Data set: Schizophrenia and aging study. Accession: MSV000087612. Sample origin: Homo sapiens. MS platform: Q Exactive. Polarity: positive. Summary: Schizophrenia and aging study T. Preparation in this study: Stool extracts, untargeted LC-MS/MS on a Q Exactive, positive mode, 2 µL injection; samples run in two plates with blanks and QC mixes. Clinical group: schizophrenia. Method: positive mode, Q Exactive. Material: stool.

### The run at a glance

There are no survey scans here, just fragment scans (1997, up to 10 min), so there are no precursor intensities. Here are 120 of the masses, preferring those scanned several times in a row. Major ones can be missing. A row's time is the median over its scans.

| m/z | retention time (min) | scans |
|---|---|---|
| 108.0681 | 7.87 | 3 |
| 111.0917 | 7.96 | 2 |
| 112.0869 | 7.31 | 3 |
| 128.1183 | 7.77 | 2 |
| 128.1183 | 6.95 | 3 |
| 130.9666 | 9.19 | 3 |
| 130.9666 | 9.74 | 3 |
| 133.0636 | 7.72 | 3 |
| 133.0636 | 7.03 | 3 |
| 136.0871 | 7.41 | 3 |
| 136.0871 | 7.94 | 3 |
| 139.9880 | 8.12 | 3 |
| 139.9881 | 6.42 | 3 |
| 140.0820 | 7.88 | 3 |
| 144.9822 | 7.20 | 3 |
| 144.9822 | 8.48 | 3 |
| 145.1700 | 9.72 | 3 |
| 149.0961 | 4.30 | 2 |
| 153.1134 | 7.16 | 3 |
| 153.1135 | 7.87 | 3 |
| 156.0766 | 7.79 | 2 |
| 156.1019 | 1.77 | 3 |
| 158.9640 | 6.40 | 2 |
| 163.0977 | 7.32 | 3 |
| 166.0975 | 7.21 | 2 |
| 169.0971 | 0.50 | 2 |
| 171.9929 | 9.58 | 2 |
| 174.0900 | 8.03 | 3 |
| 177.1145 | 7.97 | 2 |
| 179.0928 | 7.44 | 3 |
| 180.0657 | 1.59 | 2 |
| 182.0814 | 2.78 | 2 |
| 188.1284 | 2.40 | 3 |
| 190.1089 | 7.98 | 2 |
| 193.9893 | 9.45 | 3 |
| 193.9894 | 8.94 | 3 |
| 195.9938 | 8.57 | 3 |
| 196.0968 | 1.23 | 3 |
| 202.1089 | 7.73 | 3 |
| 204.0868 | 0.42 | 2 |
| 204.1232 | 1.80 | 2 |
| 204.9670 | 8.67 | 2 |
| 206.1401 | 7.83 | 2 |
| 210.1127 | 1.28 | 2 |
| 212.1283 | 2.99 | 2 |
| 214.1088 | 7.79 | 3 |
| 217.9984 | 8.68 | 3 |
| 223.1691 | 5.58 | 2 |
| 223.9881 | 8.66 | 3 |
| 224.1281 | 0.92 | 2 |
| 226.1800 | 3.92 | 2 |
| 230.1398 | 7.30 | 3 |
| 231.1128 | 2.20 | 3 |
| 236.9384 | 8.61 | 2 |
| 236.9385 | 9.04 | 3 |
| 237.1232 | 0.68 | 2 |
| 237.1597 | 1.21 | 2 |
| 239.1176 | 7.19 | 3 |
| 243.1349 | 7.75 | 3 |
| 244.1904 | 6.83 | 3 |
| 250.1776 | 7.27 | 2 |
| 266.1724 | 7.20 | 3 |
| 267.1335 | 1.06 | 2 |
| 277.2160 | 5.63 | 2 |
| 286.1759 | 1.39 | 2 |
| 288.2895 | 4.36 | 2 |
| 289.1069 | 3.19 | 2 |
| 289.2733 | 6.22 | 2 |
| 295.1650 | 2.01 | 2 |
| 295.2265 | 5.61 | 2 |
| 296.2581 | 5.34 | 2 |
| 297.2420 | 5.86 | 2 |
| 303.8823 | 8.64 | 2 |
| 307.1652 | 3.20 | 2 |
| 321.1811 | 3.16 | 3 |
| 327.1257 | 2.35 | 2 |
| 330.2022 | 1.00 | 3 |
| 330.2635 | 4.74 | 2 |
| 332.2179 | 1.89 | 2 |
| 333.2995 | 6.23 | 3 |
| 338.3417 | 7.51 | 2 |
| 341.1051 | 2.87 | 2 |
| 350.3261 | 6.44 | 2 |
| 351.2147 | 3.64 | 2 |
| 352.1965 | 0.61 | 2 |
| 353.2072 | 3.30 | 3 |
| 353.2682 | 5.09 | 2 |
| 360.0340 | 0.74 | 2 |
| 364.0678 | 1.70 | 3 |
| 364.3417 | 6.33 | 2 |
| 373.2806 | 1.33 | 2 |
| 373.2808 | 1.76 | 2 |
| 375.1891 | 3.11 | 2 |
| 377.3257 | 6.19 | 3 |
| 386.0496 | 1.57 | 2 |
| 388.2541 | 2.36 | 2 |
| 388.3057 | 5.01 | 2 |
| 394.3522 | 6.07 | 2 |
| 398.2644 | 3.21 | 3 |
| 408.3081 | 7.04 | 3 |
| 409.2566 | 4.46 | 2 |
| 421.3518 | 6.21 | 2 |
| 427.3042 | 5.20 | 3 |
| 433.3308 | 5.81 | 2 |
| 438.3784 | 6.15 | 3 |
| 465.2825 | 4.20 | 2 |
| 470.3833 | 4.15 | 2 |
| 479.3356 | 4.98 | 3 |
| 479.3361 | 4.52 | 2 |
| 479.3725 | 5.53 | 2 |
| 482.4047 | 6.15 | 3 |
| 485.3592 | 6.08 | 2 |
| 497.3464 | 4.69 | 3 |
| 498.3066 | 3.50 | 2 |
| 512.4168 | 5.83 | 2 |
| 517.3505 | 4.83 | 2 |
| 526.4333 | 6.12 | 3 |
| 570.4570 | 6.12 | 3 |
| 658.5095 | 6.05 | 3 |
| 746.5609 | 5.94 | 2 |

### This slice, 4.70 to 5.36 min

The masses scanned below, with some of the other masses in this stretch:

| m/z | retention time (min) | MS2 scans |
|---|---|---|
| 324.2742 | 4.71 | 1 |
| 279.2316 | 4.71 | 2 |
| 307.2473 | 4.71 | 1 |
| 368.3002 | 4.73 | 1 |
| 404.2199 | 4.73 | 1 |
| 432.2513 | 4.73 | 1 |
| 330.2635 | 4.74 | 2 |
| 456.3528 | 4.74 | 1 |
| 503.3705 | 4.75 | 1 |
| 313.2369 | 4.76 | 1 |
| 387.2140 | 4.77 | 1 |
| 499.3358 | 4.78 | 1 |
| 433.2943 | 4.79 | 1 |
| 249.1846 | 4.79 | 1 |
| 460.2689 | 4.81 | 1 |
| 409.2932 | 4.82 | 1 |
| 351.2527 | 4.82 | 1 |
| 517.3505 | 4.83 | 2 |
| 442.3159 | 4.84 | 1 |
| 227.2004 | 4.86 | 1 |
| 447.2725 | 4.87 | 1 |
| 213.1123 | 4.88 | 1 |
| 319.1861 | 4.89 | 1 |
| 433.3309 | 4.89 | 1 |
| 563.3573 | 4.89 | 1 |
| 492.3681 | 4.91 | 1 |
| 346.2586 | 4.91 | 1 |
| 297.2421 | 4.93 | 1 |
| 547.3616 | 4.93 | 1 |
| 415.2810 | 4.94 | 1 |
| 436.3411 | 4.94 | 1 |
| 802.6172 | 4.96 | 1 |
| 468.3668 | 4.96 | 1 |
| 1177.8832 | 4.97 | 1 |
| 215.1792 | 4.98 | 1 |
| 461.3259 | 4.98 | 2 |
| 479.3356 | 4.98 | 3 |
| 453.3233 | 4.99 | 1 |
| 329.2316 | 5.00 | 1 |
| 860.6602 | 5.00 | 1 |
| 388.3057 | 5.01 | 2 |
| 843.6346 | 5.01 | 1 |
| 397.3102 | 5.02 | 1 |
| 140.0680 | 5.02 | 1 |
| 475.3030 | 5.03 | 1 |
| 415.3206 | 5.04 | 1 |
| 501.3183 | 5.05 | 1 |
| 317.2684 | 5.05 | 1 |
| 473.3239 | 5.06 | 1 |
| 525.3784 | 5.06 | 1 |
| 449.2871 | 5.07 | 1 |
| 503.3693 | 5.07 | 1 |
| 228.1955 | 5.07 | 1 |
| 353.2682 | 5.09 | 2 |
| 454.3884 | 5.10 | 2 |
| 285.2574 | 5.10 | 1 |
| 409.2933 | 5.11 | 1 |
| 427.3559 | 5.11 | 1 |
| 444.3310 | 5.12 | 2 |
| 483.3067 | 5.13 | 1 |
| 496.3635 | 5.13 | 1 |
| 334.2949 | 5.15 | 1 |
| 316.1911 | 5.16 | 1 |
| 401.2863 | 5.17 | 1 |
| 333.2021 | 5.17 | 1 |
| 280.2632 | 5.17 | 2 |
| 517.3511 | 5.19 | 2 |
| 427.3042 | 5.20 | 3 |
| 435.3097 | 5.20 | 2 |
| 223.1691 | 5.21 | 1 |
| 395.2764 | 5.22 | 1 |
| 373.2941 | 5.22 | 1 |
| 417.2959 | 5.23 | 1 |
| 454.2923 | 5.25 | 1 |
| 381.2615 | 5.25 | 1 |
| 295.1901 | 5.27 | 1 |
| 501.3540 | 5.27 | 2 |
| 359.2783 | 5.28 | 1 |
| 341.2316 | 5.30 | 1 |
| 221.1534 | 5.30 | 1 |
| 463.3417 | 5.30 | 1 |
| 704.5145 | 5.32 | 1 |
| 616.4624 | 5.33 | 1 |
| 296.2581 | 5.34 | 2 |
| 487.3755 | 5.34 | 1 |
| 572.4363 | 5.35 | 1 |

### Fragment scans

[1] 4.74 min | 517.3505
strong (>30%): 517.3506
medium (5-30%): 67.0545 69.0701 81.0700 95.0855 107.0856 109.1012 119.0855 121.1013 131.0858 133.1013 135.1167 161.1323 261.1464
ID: Level 4: C31H49O6+.
Annotated peaks:
  517.3506 C31H49O6+ precursor
  161.1323 C12H17+
  135.1167 C10H15+
  133.1013 C10H13+
  131.0858 C10H11+
  121.1013 C9H13+
  119.0855 C9H11+
  109.1012 C8H13+
  107.0856 C8H11+
  95.0855 C7H11+
  81.0700 C6H9+
  69.0701 C5H9+
  67.0545 C5H7+

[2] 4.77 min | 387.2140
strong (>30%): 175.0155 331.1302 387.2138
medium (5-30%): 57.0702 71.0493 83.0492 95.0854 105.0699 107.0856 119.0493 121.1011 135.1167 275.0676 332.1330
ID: Tentative composition C16H36O8P+. The call may need more than this one scan. (p = 0.60).
Annotated peaks:
  387.2138 C16H36O8P+ precursor
  175.0155 C6H8O4P+
  135.1167 C10H15+
  121.1011 C9H13+
  119.0493 C8H7O+
  107.0856 C8H11+
  105.0699 C8H9+
  95.0854 C7H11+
  83.0492 C5H7O+
  71.0493 C4H7O+
  57.0702 C4H9+
Ranked candidates for C16H35O8P [M+H]+:
  CCCCOCCOP(=O)(OCCOCCO)OCCOCCCC (in silico): 0.11
  none of these: 0.89

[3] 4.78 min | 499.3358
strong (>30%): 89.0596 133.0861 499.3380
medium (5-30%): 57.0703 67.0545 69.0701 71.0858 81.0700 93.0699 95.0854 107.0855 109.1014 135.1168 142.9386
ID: Fragments with one fitting formula: 135.1168 C10H15+, 133.0861 C6H13O3+, 109.1014 C8H13+, 107.0855 C8H11+, 95.0854 C7H11+, 93.0699 C7H9+, 89.0596 C4H9O2+, 81.0700 C6H9+, 71.0858 C5H11+, 69.0701 C5H9+, 67.0545 C5H7+, 57.0703 C4H9+. Commonly read as 133.0861 (polyethylene glycol unit), 89.0596 (polyethylene glycol unit), though other structures fit.

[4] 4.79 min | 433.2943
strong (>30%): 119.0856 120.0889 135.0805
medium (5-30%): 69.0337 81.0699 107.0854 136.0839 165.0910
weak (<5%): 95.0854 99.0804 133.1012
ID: Tentative composition C26H41O5+. (p = 0.89).
Annotated peaks:
  165.0910 C10H13O2+
  135.0805 C9H11O+
  133.1012 C10H13+
  119.0856 C9H11+
  107.0854 C8H11+
  99.0804 C6H11O+
  95.0854 C7H11+
  81.0699 C6H9+
  69.0337 C4H5O+

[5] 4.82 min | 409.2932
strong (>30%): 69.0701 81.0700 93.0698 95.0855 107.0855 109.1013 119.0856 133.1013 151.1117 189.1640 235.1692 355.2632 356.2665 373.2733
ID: Losses from the precursor: 2 H2O to 373.2733. Fragments with one fitting formula: 151.1117 C10H15O+, 133.1013 C10H13+, 119.0856 C9H11+, 109.1013 C8H13+, 107.0855 C8H11+, 95.0855 C7H11+, 93.0698 C7H9+, 81.0700 C6H9+, 69.0701 C5H9+.

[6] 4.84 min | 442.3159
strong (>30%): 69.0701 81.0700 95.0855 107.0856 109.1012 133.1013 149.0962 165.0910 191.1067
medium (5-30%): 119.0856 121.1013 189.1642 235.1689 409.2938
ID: Ion formula C24H44NO6+; adduct and structure open. (p = 1.00).
Annotated peaks:
  235.1689 C15H23O2+
  191.1067 C12H15O2+
  189.1642 C14H21+
  165.0910 C10H13O2+
  149.0962 C10H13O+
  133.1013 C10H13+
  121.1013 C9H13+
  119.0856 C9H11+
  109.1012 C8H13+
  107.0856 C8H11+
  95.0855 C7H11+
  81.0700 C6H9+
  69.0701 C5H9+

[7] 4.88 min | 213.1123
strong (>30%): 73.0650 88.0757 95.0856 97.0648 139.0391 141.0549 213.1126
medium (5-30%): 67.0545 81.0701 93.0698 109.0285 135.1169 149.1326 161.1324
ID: Ion C11H17O4+, likely [M+H]+ of C11H16O4; structure open. (p = 0.71).
Annotated peaks:
  213.1126 C11H17O4+ precursor
  141.0549 C7H9O3+ loss of C4H8O
  139.0391 C7H7O3+ loss of C4H10O
  135.1169 C10H15+ loss of CH2O4
  109.0285 C6H5O2+
  97.0648 C6H9O+
  95.0856 C7H11+
  93.0698 C7H9+
  81.0701 C6H9+
  73.0650 C4H9O+
  67.0545 C5H7+

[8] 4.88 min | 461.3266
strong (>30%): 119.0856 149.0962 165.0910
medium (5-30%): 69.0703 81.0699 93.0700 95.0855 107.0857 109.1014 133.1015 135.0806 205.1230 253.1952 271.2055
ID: Ion formula C28H45O5+; adduct and structure open. (p = 0.97).
Annotated peaks:
  271.2055 C19H27O+
  253.1952 C19H25+
  205.1230 C13H17O2+
  165.0910 C10H13O2+
  149.0962 C10H13O+
  135.0806 C9H11O+
  133.1015 C10H13+
  119.0856 C9H11+
  109.1014 C8H13+
  107.0857 C8H11+
  95.0855 C7H11+
  93.0700 C7H9+
  81.0699 C6H9+
  69.0703 C5H9+

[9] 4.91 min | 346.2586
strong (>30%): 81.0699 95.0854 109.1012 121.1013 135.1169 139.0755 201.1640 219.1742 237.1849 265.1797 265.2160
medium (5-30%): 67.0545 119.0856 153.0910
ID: Ion C18H36NO5+, likely [M+NH4]+ of C18H32O5; structure open. (p = 0.99).
Annotated peaks:
  265.2160 C17H29O2+
  265.1797 C16H25O3+
  237.1849 C15H25O2+
  219.1742 C15H23O+
  201.1640 C15H21+
  153.0910 C9H13O2+
  139.0755 C8H11O2+
  135.1169 C10H15+
  121.1013 C9H13+
  119.0856 C9H11+
  109.1012 C8H13+
  95.0854 C7H11+
  81.0699 C6H9+
  67.0545 C5H7+

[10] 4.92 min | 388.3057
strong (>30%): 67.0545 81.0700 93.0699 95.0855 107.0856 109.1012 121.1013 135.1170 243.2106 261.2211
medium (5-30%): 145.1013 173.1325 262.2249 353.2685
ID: Ion C21H42NO5+, likely [M+NH4]+ of C21H38O5; structure open. (p = 0.96).
Annotated peaks:
  353.2685 C21H37O4+ loss of H2O + NH3
  261.2211 C18H29O+
  243.2106 C18H27+
  173.1325 C13H17+
  145.1013 C11H13+
  135.1170 C10H15+
  121.1013 C9H13+
  109.1012 C8H13+
  107.0856 C8H11+
  95.0855 C7H11+
  93.0699 C7H9+
  81.0700 C6H9+
  67.0545 C5H7+

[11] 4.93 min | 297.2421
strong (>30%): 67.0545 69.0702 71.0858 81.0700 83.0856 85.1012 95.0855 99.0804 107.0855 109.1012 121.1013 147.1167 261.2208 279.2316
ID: Ion formula C18H33O3+; adduct and structure open. (p = 1.00).
Annotated peaks:
  279.2316 C18H31O2+ loss of H2O
  261.2208 C18H29O+ loss of 2 H2O
  147.1167 C11H15+
  121.1013 C9H13+
  109.1012 C8H13+
  107.0855 C8H11+
  99.0804 C6H11O+
  95.0855 C7H11+
  85.1012 C6H13+
  83.0856 C6H11+
  81.0700 C6H9+
  71.0858 C5H11+
  69.0702 C5H9+
  67.0545 C5H7+

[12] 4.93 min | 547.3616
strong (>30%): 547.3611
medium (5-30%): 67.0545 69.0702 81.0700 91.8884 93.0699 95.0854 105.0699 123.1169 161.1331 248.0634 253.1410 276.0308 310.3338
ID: Tentative composition C32H51O7+. This scan alone may not settle the call. (p = 0.77).
Annotated peaks:
  547.3611 C32H51O7+ precursor
  161.1331 C12H17+
  123.1169 C9H15+
  105.0699 C8H9+
  95.0854 C7H11+
  93.0699 C7H9+
  81.0700 C6H9+
  69.0702 C5H9+
  67.0545 C5H7+

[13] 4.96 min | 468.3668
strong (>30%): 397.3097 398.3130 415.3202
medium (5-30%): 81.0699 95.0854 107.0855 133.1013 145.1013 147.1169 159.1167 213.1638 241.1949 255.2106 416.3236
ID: [M+NH4]+, C27H46O5, CC(CCCC(C)C1CCC2C3C(O)CC4CC(O)CCC4(C)C3CC(O)C12C)C(=O)O, trihydroxycholestanoic acid [level 2].
Annotated peaks:
  415.3202 C27H43O3+ loss of 2 H2O + NH3
  397.3097 C27H41O2+
  255.2106 C19H27+
  241.1949 C18H25+
  213.1638 C16H21+
  159.1167 C12H15+
  147.1169 C11H15+
  145.1013 C11H13+
  133.1013 C10H13+
  107.0855 C8H11+
  95.0854 C7H11+
  81.0699 C6H9+

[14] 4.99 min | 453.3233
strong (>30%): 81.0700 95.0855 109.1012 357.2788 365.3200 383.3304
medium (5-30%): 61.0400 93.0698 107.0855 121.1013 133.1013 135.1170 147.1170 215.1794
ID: Fragments with one fitting formula: 147.1170 C11H15+, 135.1170 C10H15+, 133.1013 C10H13+, 121.1013 C9H13+, 109.1012 C8H13+, 107.0855 C8H11+, 95.0855 C7H11+, 93.0698 C7H9+, 81.0700 C6H9+.

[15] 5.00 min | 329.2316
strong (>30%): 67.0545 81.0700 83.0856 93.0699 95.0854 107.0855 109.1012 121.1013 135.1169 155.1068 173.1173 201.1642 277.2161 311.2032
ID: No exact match. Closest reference: FA 18:2;O ([M+H]+ 297.2424), shifted by +31.9898 (+O2). That gives C18H32O5 ([M+H]+). Treat the relationship as a lead only.
Annotated peaks:
  155.1068 C9H15O2+
  135.1169 C10H15+
  121.1013 C9H13+
  109.1012 C8H13+
  107.0855 C8H11+
  95.0854 C7H11+
  93.0699 C7H9+
  83.0856 C6H11+
  81.0700 C6H9+
  67.0545 C5H7+

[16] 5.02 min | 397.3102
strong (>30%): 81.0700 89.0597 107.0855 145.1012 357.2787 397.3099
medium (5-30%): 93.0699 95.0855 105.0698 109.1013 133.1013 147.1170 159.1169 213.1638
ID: Ion formula C27H41O2+; adduct and structure open. (p = 1.00).
Annotated peaks:
  397.3099 C27H41O2+ precursor
  357.2787 C24H37O2+ loss of C3H4
  213.1638 C16H21+
  159.1169 C12H15+
  147.1170 C11H15+
  145.1012 C11H13+
  133.1013 C10H13+
  109.1013 C8H13+
  107.0855 C8H11+
  105.0698 C8H9+
  95.0855 C7H11+
  93.0699 C7H9+
  81.0700 C6H9+

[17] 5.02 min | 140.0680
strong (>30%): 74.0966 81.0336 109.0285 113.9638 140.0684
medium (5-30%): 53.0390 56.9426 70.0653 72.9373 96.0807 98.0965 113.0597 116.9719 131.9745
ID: Fragments with one fitting formula: 70.0653 C4H8N+. Commonly read as 70.0653 (proline immonium), though other structures fit.

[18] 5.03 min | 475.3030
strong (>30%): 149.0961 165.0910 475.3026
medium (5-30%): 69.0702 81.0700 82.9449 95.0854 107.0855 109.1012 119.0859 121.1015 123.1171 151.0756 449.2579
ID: Formula candidates: C26H44NaO6+, score 0.33. Fragments with one fitting formula: 151.0756 C9H11O2+, 149.0961 C10H13O+, 123.1171 C9H15+, 121.1015 C9H13+, 119.0859 C9H11+, 109.1012 C8H13+, 107.0855 C8H11+, 95.0854 C7H11+, 81.0700 C6H9+, 69.0702 C5H9+.

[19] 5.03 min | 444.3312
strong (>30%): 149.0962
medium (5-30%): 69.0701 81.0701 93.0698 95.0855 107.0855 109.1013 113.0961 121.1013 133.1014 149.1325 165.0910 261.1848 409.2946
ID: Tentative composition C24H46NO6+. Another ion of the same compound would help confirm this. (p = 0.63).
Annotated peaks:
  409.2946 C24H41O5+ loss of H2O + NH3
  165.0910 C10H13O2+
  149.1325 C11H17+
  149.0962 C10H13O+
  133.1014 C10H13+
  121.1013 C9H13+
  113.0961 C7H13O+
  109.1013 C8H13+
  107.0855 C8H11+
  95.0855 C7H11+
  93.0698 C7H9+
  81.0701 C6H9+
  69.0701 C5H9+

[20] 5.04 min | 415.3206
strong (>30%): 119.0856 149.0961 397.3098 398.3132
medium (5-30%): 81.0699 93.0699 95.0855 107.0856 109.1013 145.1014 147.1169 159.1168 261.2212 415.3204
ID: Elutes with scan 13, and the two masses fit one molecule, C27H46O5, as [M+NH4]+ there and [M+H-2H2O]+ here. That would make the ion C27H43O3+.
Annotated peaks:
  415.3204 C27H43O3+ precursor
  397.3098 C27H41O2+ loss of H2O
  261.2212 C18H29O+
  159.1168 C12H15+
  149.0961 C10H13O+
  147.1169 C11H15+
  145.1014 C11H13+
  119.0856 C9H11+
  109.1013 C8H13+
  107.0856 C8H11+
  95.0855 C7H11+
  93.0699 C7H9+
  81.0699 C6H9+

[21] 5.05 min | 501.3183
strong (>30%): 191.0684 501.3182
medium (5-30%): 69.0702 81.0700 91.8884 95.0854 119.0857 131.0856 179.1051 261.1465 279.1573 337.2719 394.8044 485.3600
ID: Tentative composition C28H46NaO6+. (p = 0.55).
Annotated peaks:
  501.3182 C28H46NaO6+ precursor
  337.2719 C19H38NaO3+
  279.1573 C14H24NaO4+
  261.1465 C14H22NaO3+
  191.0684 C9H12NaO3+
  179.1051 C9H16NaO2+
  131.0856 C10H11+
  119.0857 C9H11+
  95.0854 C7H11+
  81.0700 C6H9+
  69.0702 C5H9+

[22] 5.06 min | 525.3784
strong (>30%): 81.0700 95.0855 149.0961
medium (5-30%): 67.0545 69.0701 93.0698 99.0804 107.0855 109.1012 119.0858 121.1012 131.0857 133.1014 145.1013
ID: Tentative composition C30H53O7+. (p = 0.74).
Annotated peaks:
  149.0961 C10H13O+
  145.1013 C11H13+
  133.1014 C10H13+
  131.0857 C10H11+
  121.1012 C9H13+
  119.0858 C9H11+
  109.1012 C8H13+
  107.0855 C8H11+
  99.0804 C6H11O+
  95.0855 C7H11+
  93.0698 C7H9+
  81.0700 C6H9+
  69.0701 C5H9+
  67.0545 C5H7+
Ranked candidates for C30H52O7 [M+H]+:
  Cubensic acid, CCC(C)CC(C=C(C)C(O)C(C)C=CC(O)C(C)C=CC(O)C(C)C=C(C)C(O)C(C)C(=O)O)CO: 0.10
  none of these: 0.90

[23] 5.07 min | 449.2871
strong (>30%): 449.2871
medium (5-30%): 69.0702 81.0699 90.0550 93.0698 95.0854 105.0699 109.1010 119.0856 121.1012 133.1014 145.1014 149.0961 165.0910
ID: Fragments with one fitting formula: 149.0961 C10H13O+, 145.1014 C11H13+, 133.1014 C10H13+, 121.1012 C9H13+, 119.0856 C9H11+, 109.1010 C8H13+, 105.0699 C8H9+, 95.0854 C7H11+, 93.0698 C7H9+, 90.0550 C3H8NO2+, 81.0699 C6H9+, 69.0702 C5H9+.

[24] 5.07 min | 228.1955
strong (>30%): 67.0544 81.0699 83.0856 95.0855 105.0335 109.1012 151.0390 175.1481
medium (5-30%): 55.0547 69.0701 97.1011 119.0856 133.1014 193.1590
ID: Ion formula C13H26NO2+; adduct and structure open. (p = 0.98).
Annotated peaks:
  193.1590 C13H21O+ loss of H2O + NH3
  175.1481 C13H19+ loss of 2 H2O + NH3
  133.1014 C10H13+
  119.0856 C9H11+
  109.1012 C8H13+
  97.1011 C7H13+
  95.0855 C7H11+
  83.0856 C6H11+
  81.0699 C6H9+
  69.0701 C5H9+
  67.0544 C5H7+
  55.0547 C4H7+

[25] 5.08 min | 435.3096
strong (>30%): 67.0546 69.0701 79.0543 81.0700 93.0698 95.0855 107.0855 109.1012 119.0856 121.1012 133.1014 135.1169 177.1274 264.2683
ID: Ion formula C26H43O5+; adduct and structure open. (p = 0.92).
Annotated peaks:
  177.1274 C12H17O+
  135.1169 C10H15+
  133.1014 C10H13+
  121.1012 C9H13+
  119.0856 C9H11+
  109.1012 C8H13+
  107.0855 C8H11+
  95.0855 C7H11+
  93.0698 C7H9+
  81.0700 C6H9+
  79.0543 C6H7+
  69.0701 C5H9+
  67.0546 C5H7+

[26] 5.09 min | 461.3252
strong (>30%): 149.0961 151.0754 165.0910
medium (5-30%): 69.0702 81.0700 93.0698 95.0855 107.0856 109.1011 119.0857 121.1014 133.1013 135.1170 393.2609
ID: Ion formula C28H45O5+; adduct and structure open. (p = 0.97).
Annotated peaks:
  165.0910 C10H13O2+
  151.0754 C9H11O2+
  149.0961 C10H13O+
  135.1170 C10H15+
  133.1013 C10H13+
  121.1014 C9H13+
  119.0857 C9H11+
  109.1011 C8H13+
  107.0856 C8H11+
  95.0855 C7H11+
  93.0698 C7H9+
  81.0700 C6H9+
  69.0702 C5H9+

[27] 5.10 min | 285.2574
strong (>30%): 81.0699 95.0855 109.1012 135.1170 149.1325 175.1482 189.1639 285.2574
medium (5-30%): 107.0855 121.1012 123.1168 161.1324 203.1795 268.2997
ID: Ion formula C21H33+; adduct and structure open. (p = 1.00).
Annotated peaks:
  285.2574 C21H33+ precursor
  203.1795 C15H23+ loss of C6H10
  189.1639 C14H21+ loss of C7H12
  175.1482 C13H19+
  161.1324 C12H17+
  149.1325 C11H17+
  135.1170 C10H15+
  123.1168 C9H15+
  121.1012 C9H13+
  109.1012 C8H13+
  107.0855 C8H11+
  95.0855 C7H11+
  81.0699 C6H9+
Ranked candidates:
  pregnanediol, CC(O)C1CCC2C3CCC4CC(O)CCC4(C)C3CCC12C as [M+H-2H2O]+: 0.45
  5alpha-pregnene-3beta-ol, C=CC1CCC2C3CCC4CC(O)CCC4(C)C3CCC12C as [M+H-H2O]+: 0.04
  none of these: 0.51

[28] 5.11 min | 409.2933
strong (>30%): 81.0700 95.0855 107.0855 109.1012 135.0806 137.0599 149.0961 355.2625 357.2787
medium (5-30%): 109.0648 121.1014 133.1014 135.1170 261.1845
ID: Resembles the [M+H-H2O]+ spectrum of Deoxycholic acid (CC(CCC(=O)O)C1CCC2C3CCC4CC(O)CCC4(C)C3CC(O)C12C, m/z 375.2894); the precursor differs by +H2O2. That gives C24H41O5+. The formula is firmer than the structure.
Annotated peaks:
  355.2625 C24H35O2+ loss of 3 H2O
  261.1845 C17H25O2+
  135.1170 C10H15+
  133.1014 C10H13+
  121.1014 C9H13+
  109.1012 C8H13+
  107.0855 C8H11+
  95.0855 C7H11+
  81.0700 C6H9+

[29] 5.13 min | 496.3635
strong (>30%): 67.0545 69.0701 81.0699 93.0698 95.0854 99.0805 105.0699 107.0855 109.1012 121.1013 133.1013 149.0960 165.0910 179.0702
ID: Ion C28H50NO6+, likely [M+NH4]+ of C28H46O6; structure open. (p = 0.92).
Annotated peaks:
  179.0702 C10H11O3+
  165.0910 C10H13O2+
  149.0960 C10H13O+
  133.1013 C10H13+
  121.1013 C9H13+
  109.1012 C8H13+
  107.0855 C8H11+
  105.0699 C8H9+
  99.0805 C6H11O+
  95.0854 C7H11+
  93.0698 C7H9+
  81.0699 C6H9+
  69.0701 C5H9+
  67.0545 C5H7+

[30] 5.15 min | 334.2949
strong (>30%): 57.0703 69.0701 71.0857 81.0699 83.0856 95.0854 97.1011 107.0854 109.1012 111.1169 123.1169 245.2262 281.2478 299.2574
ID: Ion formula C18H40NO4+; adduct and structure open. (p = 1.00).
Annotated peaks:
  299.2574 C18H35O3+ loss of H2O + NH3
  281.2478 C18H33O2+ loss of 2 H2O + NH3
  245.2262 C18H29+
  123.1169 C9H15+
  111.1169 C8H15+
  109.1012 C8H13+
  107.0854 C8H11+
  97.1011 C7H13+
  95.0854 C7H11+
  83.0856 C6H11+
  81.0699 C6H9+
  71.0857 C5H11+
  69.0701 C5H9+
  57.0703 C4H9+

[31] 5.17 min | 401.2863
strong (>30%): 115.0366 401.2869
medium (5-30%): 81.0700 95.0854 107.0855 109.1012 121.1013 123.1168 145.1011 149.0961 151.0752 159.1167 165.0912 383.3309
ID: Fragments with one fitting formula: 165.0912 C10H13O2+, 159.1167 C12H15+, 149.0961 C10H13O+, 145.1011 C11H13+, 123.1168 C9H15+, 121.1013 C9H13+, 109.1012 C8H13+, 107.0855 C8H11+, 95.0854 C7H11+, 81.0700 C6H9+.

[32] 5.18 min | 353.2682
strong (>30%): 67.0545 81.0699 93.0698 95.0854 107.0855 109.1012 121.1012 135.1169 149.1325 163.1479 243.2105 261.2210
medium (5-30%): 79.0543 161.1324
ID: This mass peaks at the same time as that of scan 10, and the two masses fit one molecule, C21H38O5, as [M+NH4]+ there and [M+H-H2O]+ here. Going by this scan only: Lipid MG 18:3 (C21H36O4, [M+H]+); chains and positions are not fixed. (p = 0.93).
Annotated peaks:
  261.2210 C18H29O+ loss of C3H8O3
  243.2105 C18H27+
  163.1479 C12H19+
  161.1324 C12H17+
  149.1325 C11H17+
  135.1169 C10H15+
  121.1012 C9H13+
  109.1012 C8H13+
  107.0855 C8H11+
  95.0854 C7H11+
  93.0698 C7H9+
  81.0699 C6H9+
  79.0543 C6H7+
  67.0545 C5H7+

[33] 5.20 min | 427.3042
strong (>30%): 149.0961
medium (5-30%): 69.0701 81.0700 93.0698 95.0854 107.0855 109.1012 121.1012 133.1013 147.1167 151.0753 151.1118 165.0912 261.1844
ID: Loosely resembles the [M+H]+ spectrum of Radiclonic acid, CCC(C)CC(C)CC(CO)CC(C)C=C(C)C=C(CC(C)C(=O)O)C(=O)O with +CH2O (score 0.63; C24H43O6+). Formula candidates: C24H43O6+, score 0.90. The first would be C24H42O6 as [M+H]+. If C24H43O6+: assigned ions: 165.0912 C10H13O2+, 151.1118 C10H15O+, 151.0753 C9H11O2+, 149.0961 C10H13O+, 147.1167 C11H15+, 133.1013 C10H13+, 121.1012 C9H13+, 109.1012 C8H13+, 107.0855 C8H11+, 95.0854 C7H11+, 93.0698 C7H9+, 81.0700 C6H9+, 69.0701 C5H9+.

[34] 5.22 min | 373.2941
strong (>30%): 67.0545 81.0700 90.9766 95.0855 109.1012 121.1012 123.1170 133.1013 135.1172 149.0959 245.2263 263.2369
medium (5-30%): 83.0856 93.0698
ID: Tentatively the lipid MG 18:1;O (C21H40O5, [M+H]+). (p = 0.63).
Annotated peaks:
  263.2369 C18H31O+
  245.2263 C18H29+
  149.0959 C10H13O+
  135.1172 C10H15+
  133.1013 C10H13+
  123.1170 C9H15+
  121.1012 C9H13+
  109.1012 C8H13+
  95.0855 C7H11+
  93.0698 C7H9+
  83.0856 C6H11+
  81.0700 C6H9+
  67.0545 C5H7+

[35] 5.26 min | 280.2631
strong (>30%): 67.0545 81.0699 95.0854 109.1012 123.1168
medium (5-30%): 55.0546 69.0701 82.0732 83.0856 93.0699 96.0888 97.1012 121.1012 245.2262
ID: Ion formula C18H34NO+; adduct and structure open. (p = 1.00). Likely class: Fatty Acyls.
Annotated peaks:
  245.2262 C18H29+ loss of H2O + NH3
  123.1168 C9H15+
  121.1012 C9H13+
  109.1012 C8H13+
  97.1012 C7H13+
  95.0854 C7H11+
  93.0699 C7H9+
  83.0856 C6H11+
  81.0699 C6H9+
  69.0701 C5H9+
  67.0545 C5H7+
  55.0546 C4H7+

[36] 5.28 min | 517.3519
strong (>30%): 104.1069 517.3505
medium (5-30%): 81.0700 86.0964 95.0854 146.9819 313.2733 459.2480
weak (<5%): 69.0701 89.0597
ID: Fragments with one fitting formula: 104.1069 C5H14NO+, 95.0854 C7H11+, 86.0964 C5H12N+, 81.0700 C6H9+. Commonly read as 104.1069 (choline), 86.0964 (leucine or isoleucine immonium), though other structures fit.

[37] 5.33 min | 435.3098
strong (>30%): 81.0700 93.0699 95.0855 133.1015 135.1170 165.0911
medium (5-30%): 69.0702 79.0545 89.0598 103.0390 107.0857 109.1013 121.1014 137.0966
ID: Level 4: C26H43O5+.
Annotated peaks:
  165.0911 C10H13O2+
  137.0966 C9H13O+
  135.1170 C10H15+
  133.1015 C10H13+
  121.1014 C9H13+
  109.1013 C8H13+
  107.0857 C8H11+
  103.0390 C4H7O3+
  95.0855 C7H11+
  93.0699 C7H9+
  81.0700 C6H9+
  79.0545 C6H7+
  69.0702 C5H9+

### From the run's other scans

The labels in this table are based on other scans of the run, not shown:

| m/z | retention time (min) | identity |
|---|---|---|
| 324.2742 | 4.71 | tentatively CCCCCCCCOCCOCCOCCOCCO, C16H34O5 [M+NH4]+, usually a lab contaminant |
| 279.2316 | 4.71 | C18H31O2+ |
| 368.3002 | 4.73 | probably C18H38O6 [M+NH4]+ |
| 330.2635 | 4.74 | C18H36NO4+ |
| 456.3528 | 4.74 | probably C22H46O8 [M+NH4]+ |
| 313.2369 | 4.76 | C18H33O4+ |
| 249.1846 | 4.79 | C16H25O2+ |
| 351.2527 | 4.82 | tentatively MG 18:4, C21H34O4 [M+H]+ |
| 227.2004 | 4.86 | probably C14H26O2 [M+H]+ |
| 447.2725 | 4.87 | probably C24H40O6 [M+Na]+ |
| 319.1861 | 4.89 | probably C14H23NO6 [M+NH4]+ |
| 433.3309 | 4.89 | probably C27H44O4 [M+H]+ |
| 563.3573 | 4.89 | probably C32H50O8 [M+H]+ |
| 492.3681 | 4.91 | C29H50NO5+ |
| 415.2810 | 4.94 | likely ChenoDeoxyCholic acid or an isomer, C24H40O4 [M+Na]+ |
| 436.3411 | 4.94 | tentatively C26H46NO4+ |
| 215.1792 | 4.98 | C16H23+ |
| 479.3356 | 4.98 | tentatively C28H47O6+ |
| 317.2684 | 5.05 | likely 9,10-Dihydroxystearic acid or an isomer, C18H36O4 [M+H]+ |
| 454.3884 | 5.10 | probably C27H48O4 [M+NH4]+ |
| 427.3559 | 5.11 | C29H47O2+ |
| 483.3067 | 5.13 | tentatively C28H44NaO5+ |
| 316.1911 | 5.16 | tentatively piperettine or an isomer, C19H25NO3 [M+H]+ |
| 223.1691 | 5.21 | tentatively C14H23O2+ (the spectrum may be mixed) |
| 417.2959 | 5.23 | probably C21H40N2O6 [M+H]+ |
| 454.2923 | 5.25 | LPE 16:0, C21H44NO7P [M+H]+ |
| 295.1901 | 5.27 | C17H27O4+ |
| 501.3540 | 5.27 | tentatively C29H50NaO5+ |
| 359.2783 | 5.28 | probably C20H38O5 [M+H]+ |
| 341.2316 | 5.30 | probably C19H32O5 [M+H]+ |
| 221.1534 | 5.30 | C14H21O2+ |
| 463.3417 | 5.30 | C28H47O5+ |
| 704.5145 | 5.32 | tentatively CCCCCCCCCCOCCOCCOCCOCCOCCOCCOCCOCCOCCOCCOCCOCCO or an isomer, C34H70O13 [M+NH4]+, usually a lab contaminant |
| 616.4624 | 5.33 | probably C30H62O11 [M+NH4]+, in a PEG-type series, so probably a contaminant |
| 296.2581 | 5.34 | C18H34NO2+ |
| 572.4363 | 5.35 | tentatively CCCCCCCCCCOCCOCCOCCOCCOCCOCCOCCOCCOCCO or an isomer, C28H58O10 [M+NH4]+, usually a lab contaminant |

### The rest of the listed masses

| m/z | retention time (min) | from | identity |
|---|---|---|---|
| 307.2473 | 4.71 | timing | probably [M+H]+ of the molecule that gives 324.2742 (tentatively CCCCCCCCOCCOCCOCCOCCO), usually a lab contaminant |
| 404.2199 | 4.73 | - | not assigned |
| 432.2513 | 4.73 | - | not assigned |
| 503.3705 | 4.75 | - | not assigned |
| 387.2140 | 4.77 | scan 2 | tentatively C16H36O8P+ |
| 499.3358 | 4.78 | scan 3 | not assigned |
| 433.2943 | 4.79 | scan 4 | tentatively C26H41O5+ |
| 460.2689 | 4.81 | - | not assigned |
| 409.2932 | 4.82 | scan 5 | not assigned |
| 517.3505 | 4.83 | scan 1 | C31H49O6+ |
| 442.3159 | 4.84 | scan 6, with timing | probably [M+NH4]+ of the molecule that gives 447.2725 (C24H40O6) |
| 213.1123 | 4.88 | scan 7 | probably C11H16O4 [M+H]+ |
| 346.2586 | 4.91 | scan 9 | probably C18H32O5 [M+NH4]+ |
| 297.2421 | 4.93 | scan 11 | C18H33O3+ |
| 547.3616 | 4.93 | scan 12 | tentatively C32H51O7+ |
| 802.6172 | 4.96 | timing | probably [2M+NH4]+ of the molecule that gives 415.2810 (likely ChenoDeoxyCholic acid or an isomer) |
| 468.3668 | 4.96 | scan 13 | putatively trihydroxycholestanoic acid, C27H46O5 [M+NH4]+ |
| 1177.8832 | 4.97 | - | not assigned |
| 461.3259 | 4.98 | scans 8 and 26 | C28H45O5+ |
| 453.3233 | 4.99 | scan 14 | not assigned |
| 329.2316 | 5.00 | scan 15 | probably C18H32O5 [M+H]+ |
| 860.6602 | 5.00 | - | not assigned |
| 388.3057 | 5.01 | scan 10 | probably C21H38O5 [M+NH4]+ |
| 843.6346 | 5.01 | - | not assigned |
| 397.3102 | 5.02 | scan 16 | C27H41O2+ |
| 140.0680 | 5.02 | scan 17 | not assigned |
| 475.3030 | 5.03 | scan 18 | not assigned |
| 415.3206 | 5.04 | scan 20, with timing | probably [M+H-2H2O]+ of the molecule that gives 468.3668 (putatively trihydroxycholestanoic acid) |
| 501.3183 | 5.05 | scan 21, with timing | probably [M+Na]+ of the molecule that gives 496.3635 (C28H46O6) |
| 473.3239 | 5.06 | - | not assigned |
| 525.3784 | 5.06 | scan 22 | tentatively C30H53O7+ |
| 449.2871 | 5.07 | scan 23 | not assigned |
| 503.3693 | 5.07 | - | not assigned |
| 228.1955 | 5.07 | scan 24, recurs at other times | C13H26NO2+ (perhaps background, or a peak's tail) |
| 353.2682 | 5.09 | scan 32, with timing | MG 18:3, C21H36O4 [M+H]+, though it may just be [M+H-H2O]+ of the molecule that gives 388.3057 (C21H38O5) |
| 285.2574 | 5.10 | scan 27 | C21H33+ |
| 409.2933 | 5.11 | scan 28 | C24H41O5+ |
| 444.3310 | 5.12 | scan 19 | tentatively C24H46NO6+ |
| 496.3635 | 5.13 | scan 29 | probably C28H46O6 [M+NH4]+ |
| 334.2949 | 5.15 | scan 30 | C18H40NO4+ |
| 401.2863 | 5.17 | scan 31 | not assigned |
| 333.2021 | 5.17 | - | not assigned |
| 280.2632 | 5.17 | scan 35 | C18H34NO+ |
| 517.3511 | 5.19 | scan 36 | not assigned |
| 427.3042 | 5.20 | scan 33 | not assigned |
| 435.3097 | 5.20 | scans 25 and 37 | C26H43O5+ |
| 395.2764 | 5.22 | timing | probably [M+Na]+ of the molecule that gives 373.2941 (tentatively MG 18:1;O) |
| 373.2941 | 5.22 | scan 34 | tentatively MG 18:1;O, C21H40O5 [M+H]+ |
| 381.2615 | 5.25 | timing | probably [M+Na]+ of the molecule that gives 359.2783 (C20H38O5) |
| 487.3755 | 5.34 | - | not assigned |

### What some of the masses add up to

- At 4.71 min, 2 masses probably come from one molecule, tentatively CCCCCCCCOCCOCCOCCOCCO (C16H34O5), usually a lab contaminant: 324.2742 [M+NH4]+ and 307.2473 [M+H]+.
- At 4.87 min, 2 masses probably come from one molecule, C24H40O6: 447.2725 [M+Na]+ and 442.3159 [M+NH4]+.
- At 4.94 min, 2 masses probably come from one molecule, likely ChenoDeoxyCholic acid or an isomer (C24H40O4): 415.2810 [M+Na]+ and 802.6172 [2M+NH4]+.
- At 4.96 min, 2 masses probably come from one molecule, putatively trihydroxycholestanoic acid (C27H46O5): 468.3668 [M+NH4]+ and 415.3206 [M+H-2H2O]+.
- At 5.13 min, 2 masses probably come from one molecule, C28H46O6: 496.3635 [M+NH4]+ and 501.3183 [M+Na]+.
- At 5.22 min, 2 masses probably come from one molecule, tentatively MG 18:1;O (C21H40O5): 373.2941 [M+H]+ and 395.2764 [M+Na]+.
- At 5.28 min, 2 masses probably come from one molecule, C20H38O5: 359.2783 [M+H]+ and 381.2615 [M+Na]+.